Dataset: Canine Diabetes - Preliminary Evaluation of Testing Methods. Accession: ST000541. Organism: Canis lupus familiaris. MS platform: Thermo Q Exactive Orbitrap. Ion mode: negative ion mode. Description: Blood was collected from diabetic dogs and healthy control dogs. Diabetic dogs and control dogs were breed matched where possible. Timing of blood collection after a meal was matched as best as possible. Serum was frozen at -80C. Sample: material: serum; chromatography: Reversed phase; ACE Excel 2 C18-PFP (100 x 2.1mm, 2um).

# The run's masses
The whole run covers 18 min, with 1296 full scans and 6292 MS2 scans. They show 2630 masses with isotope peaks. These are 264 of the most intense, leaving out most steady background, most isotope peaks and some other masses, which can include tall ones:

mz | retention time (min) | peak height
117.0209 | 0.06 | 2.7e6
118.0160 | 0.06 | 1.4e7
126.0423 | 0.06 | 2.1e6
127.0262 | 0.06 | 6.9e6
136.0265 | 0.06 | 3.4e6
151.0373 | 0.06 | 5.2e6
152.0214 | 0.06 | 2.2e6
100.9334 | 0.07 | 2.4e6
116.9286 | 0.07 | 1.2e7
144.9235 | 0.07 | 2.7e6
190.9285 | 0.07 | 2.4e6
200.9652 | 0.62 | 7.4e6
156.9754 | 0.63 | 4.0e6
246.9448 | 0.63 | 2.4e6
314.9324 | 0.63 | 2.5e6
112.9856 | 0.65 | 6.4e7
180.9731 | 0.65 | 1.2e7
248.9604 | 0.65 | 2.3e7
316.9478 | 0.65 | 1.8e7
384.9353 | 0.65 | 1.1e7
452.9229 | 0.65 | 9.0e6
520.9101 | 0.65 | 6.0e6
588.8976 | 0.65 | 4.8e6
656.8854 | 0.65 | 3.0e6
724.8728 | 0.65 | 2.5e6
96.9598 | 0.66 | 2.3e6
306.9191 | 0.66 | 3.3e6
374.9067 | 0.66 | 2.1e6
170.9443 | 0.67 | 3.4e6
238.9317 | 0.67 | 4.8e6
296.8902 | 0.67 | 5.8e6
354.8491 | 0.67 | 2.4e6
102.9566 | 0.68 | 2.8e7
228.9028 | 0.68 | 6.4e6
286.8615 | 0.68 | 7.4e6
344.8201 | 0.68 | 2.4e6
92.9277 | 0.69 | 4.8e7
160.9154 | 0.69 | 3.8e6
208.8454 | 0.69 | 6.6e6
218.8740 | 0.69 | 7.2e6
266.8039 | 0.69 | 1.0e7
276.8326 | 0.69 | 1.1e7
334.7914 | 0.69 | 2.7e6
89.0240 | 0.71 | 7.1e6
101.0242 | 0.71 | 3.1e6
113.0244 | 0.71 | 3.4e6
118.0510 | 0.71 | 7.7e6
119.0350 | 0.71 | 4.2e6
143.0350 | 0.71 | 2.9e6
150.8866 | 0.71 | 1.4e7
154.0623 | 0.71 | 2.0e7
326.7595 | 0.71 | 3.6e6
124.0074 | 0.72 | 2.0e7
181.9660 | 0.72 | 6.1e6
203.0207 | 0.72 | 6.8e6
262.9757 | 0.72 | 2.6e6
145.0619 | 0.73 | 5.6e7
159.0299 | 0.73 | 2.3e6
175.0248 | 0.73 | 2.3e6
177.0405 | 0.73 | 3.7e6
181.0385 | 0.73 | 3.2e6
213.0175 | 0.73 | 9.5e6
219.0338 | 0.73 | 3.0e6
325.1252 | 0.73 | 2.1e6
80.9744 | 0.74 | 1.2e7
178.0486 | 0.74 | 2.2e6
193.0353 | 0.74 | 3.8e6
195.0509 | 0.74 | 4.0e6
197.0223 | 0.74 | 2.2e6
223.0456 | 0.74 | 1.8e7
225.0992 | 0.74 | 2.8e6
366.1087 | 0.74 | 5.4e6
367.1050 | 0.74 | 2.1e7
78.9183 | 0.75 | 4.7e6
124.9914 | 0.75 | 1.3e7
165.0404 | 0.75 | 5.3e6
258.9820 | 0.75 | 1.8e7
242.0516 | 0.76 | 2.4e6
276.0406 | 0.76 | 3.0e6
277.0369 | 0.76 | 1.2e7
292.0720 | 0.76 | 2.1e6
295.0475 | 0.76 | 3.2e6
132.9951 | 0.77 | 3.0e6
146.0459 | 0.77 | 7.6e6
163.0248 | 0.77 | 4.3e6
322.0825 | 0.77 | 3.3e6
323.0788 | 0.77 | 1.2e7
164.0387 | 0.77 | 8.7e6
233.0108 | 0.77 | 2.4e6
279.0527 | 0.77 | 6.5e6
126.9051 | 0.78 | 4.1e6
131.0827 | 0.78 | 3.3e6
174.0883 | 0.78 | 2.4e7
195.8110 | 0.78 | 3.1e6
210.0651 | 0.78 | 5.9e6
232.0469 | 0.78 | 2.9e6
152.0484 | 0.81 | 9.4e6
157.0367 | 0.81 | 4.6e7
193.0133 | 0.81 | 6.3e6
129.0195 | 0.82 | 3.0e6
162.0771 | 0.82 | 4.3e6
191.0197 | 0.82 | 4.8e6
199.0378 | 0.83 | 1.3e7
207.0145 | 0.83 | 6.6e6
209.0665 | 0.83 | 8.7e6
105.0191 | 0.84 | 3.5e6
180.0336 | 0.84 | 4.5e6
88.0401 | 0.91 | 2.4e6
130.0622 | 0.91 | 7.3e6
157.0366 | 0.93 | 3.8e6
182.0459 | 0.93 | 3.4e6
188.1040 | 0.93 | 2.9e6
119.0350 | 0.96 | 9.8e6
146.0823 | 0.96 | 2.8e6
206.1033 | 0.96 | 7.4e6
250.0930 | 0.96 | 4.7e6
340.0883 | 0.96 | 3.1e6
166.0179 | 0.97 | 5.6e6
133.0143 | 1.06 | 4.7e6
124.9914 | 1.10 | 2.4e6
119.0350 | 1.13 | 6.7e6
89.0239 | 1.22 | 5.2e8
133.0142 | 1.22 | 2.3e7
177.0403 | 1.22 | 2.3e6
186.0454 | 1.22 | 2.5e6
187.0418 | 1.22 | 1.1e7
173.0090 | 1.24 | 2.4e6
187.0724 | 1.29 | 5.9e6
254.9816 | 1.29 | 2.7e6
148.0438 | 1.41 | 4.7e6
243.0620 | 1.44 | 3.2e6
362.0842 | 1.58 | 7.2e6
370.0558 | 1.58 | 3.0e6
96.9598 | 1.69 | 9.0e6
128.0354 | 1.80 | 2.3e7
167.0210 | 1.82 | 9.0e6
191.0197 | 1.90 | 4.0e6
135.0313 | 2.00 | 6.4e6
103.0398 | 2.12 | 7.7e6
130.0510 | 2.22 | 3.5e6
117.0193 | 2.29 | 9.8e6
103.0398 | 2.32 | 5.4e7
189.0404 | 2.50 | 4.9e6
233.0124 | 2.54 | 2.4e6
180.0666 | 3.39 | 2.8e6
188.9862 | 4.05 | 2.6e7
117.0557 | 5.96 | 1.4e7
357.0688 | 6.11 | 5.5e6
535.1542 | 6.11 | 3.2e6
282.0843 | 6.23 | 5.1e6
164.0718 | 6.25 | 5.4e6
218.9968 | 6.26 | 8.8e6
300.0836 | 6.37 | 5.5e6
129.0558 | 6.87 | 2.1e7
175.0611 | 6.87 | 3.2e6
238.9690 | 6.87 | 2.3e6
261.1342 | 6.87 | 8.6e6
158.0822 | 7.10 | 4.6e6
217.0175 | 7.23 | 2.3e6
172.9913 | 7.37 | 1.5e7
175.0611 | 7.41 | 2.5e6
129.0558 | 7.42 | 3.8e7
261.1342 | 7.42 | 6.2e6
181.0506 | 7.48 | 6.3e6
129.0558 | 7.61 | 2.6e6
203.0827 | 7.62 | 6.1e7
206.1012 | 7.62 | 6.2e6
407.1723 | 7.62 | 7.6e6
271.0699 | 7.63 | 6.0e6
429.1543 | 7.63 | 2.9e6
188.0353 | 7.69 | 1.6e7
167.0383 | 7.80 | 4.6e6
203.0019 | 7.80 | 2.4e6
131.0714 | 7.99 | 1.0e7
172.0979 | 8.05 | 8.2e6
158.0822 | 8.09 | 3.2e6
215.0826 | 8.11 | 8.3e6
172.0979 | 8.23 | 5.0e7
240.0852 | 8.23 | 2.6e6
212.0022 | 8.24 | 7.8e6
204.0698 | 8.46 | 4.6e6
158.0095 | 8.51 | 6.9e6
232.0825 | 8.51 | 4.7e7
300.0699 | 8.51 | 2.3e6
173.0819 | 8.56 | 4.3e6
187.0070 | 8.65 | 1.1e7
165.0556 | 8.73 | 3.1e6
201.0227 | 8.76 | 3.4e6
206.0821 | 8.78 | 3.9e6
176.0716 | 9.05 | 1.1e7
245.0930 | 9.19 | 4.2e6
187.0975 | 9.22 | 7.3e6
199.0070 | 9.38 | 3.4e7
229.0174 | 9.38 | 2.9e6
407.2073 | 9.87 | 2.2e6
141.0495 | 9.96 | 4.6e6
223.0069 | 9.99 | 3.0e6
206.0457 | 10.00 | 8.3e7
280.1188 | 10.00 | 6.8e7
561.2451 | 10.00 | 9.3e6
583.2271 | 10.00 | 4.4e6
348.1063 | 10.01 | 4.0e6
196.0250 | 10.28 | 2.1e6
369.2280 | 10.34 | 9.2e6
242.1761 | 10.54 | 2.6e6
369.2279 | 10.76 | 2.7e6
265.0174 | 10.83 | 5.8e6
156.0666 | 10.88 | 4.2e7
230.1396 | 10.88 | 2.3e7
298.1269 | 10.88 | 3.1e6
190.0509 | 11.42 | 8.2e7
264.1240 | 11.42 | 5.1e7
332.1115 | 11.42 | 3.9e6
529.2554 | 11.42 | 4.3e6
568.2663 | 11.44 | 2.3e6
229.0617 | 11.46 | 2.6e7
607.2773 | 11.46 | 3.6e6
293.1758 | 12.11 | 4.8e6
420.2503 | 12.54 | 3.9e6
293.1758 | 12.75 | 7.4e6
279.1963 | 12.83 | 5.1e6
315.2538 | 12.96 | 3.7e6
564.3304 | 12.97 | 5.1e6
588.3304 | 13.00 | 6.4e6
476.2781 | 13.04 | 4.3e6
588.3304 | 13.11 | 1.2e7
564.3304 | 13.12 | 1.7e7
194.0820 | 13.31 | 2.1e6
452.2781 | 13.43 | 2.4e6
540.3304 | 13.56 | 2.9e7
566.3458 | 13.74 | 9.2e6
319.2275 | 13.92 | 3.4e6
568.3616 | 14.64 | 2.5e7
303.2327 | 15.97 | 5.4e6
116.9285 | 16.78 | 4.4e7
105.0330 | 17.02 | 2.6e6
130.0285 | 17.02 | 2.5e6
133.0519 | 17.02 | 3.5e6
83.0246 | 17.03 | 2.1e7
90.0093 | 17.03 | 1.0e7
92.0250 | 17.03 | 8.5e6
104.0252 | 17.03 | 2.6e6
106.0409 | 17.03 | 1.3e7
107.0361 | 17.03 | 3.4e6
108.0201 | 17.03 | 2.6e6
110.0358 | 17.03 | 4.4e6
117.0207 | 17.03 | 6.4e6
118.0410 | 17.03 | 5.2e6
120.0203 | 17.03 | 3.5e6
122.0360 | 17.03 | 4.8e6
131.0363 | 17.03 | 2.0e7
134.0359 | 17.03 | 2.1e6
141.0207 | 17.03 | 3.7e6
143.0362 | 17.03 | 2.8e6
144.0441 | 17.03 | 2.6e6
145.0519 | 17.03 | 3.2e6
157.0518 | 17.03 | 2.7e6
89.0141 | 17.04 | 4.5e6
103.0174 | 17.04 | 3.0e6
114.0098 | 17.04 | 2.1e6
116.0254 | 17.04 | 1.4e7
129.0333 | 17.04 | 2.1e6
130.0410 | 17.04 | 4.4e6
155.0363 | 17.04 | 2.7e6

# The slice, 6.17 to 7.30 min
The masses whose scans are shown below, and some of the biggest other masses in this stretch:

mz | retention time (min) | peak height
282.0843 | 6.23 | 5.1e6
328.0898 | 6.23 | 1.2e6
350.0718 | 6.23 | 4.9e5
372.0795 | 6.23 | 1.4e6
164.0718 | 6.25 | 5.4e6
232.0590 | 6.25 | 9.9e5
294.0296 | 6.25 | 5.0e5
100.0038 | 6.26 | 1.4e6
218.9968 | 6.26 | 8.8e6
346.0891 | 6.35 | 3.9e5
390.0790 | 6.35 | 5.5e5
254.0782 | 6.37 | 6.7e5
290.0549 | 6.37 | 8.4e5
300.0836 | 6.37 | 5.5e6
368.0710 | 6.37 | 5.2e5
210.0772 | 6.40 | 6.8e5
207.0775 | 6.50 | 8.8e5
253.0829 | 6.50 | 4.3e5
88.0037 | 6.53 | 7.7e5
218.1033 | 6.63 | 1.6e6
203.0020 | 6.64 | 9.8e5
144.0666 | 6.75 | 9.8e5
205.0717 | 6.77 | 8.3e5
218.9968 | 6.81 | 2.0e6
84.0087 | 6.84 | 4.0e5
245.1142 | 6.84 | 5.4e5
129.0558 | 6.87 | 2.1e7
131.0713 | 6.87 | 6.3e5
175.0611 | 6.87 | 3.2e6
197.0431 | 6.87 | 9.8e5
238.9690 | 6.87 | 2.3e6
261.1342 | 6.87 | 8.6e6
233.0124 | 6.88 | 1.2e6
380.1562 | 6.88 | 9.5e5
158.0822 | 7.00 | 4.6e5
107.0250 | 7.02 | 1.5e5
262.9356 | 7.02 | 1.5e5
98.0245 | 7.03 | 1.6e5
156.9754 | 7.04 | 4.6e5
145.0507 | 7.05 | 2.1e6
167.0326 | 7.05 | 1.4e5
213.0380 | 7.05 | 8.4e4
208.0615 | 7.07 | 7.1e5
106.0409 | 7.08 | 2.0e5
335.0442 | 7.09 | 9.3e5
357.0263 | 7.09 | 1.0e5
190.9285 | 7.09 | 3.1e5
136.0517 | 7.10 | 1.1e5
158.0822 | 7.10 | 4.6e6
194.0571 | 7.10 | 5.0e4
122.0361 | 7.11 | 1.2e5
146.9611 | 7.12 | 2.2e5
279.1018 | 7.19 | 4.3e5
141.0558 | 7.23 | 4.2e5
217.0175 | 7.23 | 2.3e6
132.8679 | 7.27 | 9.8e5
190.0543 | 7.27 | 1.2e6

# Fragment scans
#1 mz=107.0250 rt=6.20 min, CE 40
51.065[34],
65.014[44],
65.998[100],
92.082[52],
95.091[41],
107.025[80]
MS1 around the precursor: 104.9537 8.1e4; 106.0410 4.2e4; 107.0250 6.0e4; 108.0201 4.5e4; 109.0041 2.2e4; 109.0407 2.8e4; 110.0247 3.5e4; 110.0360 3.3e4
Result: C5H3N2O-; most likely C5H4N2O as [M-H]-. No structure assigned. Confidence 0.92.
Peaks: 107.025: C5H3N2O- (precursor); 65.998: C3NO-; 65.014: C3HN2-

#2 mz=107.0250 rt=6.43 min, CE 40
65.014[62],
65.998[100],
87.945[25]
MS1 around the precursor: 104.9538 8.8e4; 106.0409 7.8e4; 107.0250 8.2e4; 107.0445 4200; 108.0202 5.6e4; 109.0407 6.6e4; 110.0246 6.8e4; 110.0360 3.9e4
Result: C5H3N2O-; most likely C5H4N2O as [M-H]-. No structure assigned. Confidence 0.93.
Peaks: 65.998: C3NO-; 65.014: C3HN2-

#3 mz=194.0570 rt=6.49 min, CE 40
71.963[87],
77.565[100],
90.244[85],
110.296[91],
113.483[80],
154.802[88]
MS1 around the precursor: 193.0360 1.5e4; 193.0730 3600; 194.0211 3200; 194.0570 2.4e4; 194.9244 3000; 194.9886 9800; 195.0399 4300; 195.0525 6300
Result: Best ion formula, uncertain: C8H8N3O3-. Another ion of the same compound would help confirm this. Some main peaks are unassigned, so the spectrum may be mixed.

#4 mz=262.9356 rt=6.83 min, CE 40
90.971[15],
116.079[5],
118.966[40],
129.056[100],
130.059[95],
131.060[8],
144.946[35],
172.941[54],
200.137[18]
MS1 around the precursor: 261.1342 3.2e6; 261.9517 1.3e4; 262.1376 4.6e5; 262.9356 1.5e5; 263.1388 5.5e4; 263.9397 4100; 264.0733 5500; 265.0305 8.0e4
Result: Likely inorganic or metal-containing ion. This scan alone may not settle the call. Confidence 0.78. The spectrum may be mixed.

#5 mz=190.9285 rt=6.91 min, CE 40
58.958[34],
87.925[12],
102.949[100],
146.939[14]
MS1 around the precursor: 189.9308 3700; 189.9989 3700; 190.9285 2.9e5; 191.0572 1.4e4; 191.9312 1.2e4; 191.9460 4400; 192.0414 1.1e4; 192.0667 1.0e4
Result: Likely inorganic or metal-containing ion. Confidence 0.80.

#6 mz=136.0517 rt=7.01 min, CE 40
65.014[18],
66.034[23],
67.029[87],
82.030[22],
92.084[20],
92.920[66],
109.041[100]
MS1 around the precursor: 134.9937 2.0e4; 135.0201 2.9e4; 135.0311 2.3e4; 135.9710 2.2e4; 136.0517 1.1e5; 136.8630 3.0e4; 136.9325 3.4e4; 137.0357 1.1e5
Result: Ion formula C6H6N3O-; adduct and structure open. Confidence 0.96.
Peaks: 109.041: C5H5N2O-; 82.030: C4H4NO-; 67.029: C3H3N2-; 66.034: C4H4N-; 65.014: C3HN2-

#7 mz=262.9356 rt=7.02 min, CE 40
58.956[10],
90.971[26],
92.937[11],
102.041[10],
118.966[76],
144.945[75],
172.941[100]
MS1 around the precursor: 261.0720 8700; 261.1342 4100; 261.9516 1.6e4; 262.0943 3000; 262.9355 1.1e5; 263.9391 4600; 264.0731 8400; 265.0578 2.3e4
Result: Likely inorganic or metal-containing ion. Confidence 0.80.

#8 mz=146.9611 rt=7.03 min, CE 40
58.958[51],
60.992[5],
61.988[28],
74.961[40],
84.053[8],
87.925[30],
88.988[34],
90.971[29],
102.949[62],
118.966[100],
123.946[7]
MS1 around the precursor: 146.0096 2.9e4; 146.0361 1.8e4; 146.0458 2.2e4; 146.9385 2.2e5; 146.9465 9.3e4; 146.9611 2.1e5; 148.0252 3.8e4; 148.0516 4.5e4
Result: Likely inorganic or metal-containing ion. Confidence 0.80. The spectrum may be mixed.

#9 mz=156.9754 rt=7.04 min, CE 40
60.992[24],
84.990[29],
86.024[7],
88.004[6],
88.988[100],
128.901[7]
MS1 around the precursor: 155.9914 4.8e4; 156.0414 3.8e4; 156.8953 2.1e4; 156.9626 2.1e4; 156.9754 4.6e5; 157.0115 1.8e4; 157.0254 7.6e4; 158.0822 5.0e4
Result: Probably not a sample metabolite as such: magnesium adduct ion, MgC5H2O3Na-. Confidence 0.51.

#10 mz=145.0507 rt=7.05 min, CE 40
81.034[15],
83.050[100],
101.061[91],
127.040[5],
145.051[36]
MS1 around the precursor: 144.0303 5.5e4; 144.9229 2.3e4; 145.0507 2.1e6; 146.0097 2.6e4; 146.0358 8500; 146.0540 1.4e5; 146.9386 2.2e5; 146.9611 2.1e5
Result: Ion formula C6H9O4-; adduct and structure open. Confidence 1.00. Class: Fatty Acyls.
Peaks: 145.051: C6H9O4- (precursor); 127.040: C6H7O3-; 101.061: C5H9O2-; 83.050: C5H7O-; 81.034: C5H5O-

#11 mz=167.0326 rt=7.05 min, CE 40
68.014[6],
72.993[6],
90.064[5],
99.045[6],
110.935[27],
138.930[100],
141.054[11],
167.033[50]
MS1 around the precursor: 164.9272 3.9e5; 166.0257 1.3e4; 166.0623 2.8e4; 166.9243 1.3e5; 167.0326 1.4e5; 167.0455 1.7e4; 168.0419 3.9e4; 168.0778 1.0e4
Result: Ion formula C6H8NaO4-; adduct and structure open. Another ion of the same compound would help confirm this. Some main peaks are unassigned, so the spectrum may be mixed. The spectrum may be mixed.

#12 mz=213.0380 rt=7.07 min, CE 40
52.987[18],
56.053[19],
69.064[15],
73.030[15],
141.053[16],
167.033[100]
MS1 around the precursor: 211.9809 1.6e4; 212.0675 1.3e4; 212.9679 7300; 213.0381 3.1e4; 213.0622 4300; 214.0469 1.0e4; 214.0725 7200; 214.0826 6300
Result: Ion formula C7H10NaO6-; adduct and structure open. Confidence 0.98. Class: Fatty Acyls. Another ion of the same compound would help confirm this.
Peaks: 167.033: C6H8NaO4-; 141.053: C5H10NaO3-; 73.030: C3H5O2-

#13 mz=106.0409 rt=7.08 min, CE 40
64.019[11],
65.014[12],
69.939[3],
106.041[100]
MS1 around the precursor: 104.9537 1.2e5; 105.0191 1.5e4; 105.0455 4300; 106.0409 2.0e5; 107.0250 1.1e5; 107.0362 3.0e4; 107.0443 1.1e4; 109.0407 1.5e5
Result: C5H4N3-; most likely C5H5N3 as [M-H]-. No structure assigned. Confidence 0.93.
Peaks: 106.041: C5H4N3- (precursor); 65.014: C3HN2-; 64.019: C4H2N-
Possible structures for C5H5N3 [M-H]- (probability): 5H-imidazo[1,2-b]pyrazole, c1cn2[nH]ccc2n1 (0.11); other (0.89)

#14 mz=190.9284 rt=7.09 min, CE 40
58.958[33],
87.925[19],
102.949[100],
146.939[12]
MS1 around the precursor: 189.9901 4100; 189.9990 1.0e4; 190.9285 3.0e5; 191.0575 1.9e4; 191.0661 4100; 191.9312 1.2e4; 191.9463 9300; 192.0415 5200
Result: Likely inorganic or metal-containing ion. Confidence 0.80.

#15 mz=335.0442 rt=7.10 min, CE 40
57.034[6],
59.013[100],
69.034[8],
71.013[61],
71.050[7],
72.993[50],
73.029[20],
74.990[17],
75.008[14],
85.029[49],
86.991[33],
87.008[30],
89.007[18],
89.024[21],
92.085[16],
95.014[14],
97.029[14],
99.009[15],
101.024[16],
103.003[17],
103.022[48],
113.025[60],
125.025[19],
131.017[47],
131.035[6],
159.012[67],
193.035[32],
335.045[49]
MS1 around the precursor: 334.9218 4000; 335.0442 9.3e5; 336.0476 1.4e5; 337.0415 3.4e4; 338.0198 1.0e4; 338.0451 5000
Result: C12H15O9S-; most likely C12H16O9S as [M-H]-. No structure assigned. Confidence 0.97. Class: Organooxygen compounds.
Peaks: 335.045: C12H15O9S- (precursor); 193.035: C6H9O7-; 159.012: C6H7O3S-; 131.035: C5H7O4-; 131.017: C5H7O2S-; 125.025: C6H5O3-; 113.025: C5H5O3-; 103.022: C4H7OS-; 103.003: C3H3O4-; 101.024: C4H5O3-; 99.009: C4H3O3-; 97.029: C5H5O2-; 95.014: C5H3O2-; 89.024: C3H5O3-; 89.007: C3H5OS-; 87.008: C3H3O3-; 86.991: C3H3OS-; 85.029: C4H5O2-; 75.008: C2H3O3-; 74.990: C2H3OS-; 73.029: C3H5O2-; 72.993: C2HO3-; 71.050: C4H7O-; 71.013: C3H3O2-; 69.034: C4H5O-; 59.013: C2H3O2-; 57.034: C3H5O-

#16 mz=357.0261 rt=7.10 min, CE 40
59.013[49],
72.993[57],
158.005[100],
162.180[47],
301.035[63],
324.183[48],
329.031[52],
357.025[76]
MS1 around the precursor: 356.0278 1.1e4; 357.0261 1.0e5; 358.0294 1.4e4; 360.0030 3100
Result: Appears at about the same time as scan 15, and the two masses fit one molecule, C12H16O9S, as [M-H]- there and [M+Na-2H]- here. So this ion is probably C12H14NaO9S-.
Peaks: 357.025: C12H14NaO9S- (precursor); 329.031: C11H14NaO8S-; 158.005: C6H6O3S-•; 72.993: C2HO3-; 59.013: C2H3O2-

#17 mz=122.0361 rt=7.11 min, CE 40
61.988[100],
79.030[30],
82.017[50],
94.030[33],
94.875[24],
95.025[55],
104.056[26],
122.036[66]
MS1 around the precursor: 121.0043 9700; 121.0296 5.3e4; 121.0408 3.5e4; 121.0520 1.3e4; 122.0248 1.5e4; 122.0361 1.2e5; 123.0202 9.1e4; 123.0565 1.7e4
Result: Ion formula C5H4N3O-; adduct and structure open. This scan alone may not settle the call.

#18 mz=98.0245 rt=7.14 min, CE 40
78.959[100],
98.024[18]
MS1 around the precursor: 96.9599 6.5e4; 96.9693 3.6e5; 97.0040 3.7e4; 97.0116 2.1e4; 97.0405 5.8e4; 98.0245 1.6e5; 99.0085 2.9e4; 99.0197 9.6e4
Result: Best ion formula, uncertain: C4H4NO2-. May be an in-source fragment. Some main peaks are unassigned, so the spectrum may be mixed.

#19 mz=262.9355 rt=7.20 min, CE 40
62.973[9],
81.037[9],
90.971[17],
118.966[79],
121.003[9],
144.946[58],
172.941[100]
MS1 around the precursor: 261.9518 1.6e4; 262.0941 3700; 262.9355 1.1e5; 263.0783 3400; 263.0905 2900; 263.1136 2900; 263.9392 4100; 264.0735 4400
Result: Likely inorganic or metal-containing ion. Confidence 0.80.

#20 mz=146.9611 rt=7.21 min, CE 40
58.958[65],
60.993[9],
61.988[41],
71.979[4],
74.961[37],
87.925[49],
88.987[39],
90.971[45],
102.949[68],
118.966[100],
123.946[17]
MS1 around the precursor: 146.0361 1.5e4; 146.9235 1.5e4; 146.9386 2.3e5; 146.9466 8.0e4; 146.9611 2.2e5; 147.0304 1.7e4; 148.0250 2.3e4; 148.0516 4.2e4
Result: Likely inorganic or metal-containing ion. Confidence 0.80. The spectrum may be mixed.

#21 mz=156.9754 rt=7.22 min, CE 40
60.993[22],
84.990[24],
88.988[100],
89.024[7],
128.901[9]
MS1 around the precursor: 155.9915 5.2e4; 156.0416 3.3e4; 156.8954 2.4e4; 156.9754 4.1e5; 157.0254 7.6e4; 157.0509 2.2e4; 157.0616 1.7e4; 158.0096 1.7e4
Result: Probably not a sample metabolite as such: magnesium adduct ion, MgC5H2O3Na-. Confidence 0.51.

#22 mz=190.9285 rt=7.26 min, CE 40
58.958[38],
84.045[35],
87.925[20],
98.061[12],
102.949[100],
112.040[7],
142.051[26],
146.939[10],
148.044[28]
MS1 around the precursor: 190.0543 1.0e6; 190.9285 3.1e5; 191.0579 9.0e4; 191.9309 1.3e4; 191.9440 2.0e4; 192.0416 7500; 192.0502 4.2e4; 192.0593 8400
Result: Probably not a sample metabolite as such: iron adduct ion, FeC2N4O2Na-. Confidence 0.57.

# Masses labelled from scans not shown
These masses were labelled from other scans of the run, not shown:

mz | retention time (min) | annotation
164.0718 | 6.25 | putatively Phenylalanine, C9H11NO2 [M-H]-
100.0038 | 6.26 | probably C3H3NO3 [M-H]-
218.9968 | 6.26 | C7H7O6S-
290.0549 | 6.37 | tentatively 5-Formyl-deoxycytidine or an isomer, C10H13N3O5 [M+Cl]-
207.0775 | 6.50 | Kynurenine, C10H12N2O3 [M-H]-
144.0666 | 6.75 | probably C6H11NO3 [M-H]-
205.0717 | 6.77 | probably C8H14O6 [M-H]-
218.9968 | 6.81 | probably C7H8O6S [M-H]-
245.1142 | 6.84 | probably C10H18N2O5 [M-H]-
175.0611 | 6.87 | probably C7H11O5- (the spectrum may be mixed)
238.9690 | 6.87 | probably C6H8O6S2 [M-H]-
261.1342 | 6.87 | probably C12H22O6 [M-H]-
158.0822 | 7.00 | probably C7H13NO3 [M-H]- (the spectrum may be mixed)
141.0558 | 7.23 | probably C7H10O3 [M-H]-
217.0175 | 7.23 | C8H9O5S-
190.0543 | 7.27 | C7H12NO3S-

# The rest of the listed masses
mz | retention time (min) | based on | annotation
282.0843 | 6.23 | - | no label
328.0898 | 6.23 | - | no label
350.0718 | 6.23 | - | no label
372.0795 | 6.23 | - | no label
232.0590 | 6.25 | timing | probably [M-H+HCOONa]- of the molecule that gives 164.0718 (putatively Phenylalanine)
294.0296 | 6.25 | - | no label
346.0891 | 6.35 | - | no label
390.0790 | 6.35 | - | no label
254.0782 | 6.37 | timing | probably [M-H]- of the molecule that gives 290.0549 (tentatively 5-Formyl-deoxycytidine or an isomer)
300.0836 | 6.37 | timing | probably [M+HCOO]- of the molecule that gives 290.0549 (tentatively 5-Formyl-deoxycytidine or an isomer)
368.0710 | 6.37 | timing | probably [M+CF3COO]- of the molecule that gives 290.0549 (tentatively 5-Formyl-deoxycytidine or an isomer)
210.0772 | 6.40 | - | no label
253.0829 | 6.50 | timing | probably [M+HCOO]- of the molecule that gives 207.0775 (Kynurenine)
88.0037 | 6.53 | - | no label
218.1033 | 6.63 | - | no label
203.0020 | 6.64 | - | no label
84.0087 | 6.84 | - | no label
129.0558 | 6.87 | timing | probably [M-H]- of the molecule that gives 175.0611 (C6H10O3)
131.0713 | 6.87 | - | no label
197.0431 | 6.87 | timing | probably [M-H+HCOONa]- of the molecule that gives 175.0611 (C6H10O3)
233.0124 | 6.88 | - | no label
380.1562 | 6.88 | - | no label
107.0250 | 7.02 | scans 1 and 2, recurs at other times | probably C5H4N2O [M-H]- (perhaps background, or a peak's tail)
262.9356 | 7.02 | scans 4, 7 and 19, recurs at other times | probably an inorganic or metal-containing ion (perhaps background, or a peak's tail)
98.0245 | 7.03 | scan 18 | tentatively C4H4NO2- (the spectrum may be mixed)
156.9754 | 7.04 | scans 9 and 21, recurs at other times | probably a magnesium adduct ion (perhaps background, or a peak's tail)
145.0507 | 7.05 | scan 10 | C6H9O4-
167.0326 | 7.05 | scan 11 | probably C6H8NaO4- (the spectrum may be mixed)
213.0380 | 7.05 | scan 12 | probably C7H10NaO6-
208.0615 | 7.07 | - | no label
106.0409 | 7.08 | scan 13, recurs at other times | probably C5H5N3 [M-H]- (perhaps background, or a peak's tail)
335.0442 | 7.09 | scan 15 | probably C12H16O9S [M-H]-
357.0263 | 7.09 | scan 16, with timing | probably [M+Na-2H]- of the molecule that gives 335.0442 (C12H16O9S)
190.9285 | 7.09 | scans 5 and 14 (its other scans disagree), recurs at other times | probably an inorganic or metal-containing ion (perhaps background, or a peak's tail)
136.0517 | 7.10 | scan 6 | C6H6N3O-
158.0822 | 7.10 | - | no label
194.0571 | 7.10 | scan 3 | tentatively C8H8N3O3- (the spectrum may be mixed)
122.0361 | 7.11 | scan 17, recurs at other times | probably C5H4N3O- (perhaps background, or a peak's tail)
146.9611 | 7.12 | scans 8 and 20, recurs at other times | probably an inorganic or metal-containing ion (perhaps background, or a peak's tail)
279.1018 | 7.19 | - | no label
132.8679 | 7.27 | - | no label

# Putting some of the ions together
- At 6.25 min, 2 masses probably come from one molecule, putatively Phenylalanine (C9H11NO2): 164.0718 [M-H]- and 232.0590 [M-H+HCOONa]-.
- At 6.37 min, 4 masses probably come from one molecule, tentatively 5-Formyl-deoxycytidine or an isomer (C10H13N3O5): 290.0549 [M+Cl]-, 254.0782 [M-H]-, 300.0836 [M+HCOO]- and 368.0710 [M+CF3COO]-.
- At 6.50 min, 2 masses probably come from one molecule, Kynurenine (C10H12N2O3): 207.0775 [M-H]- and 253.0829 [M+HCOO]-.
- At 6.87 min, 3 masses probably come from one molecule, C6H10O3: 175.0611 [M+HCOO]-, 129.0558 [M-H]- and 197.0431 [M-H+HCOONa]-.
- At 7.09 min, 2 masses probably come from one molecule, C12H16O9S: 335.0442 [M-H]- and 357.0263 [M+Na-2H]-.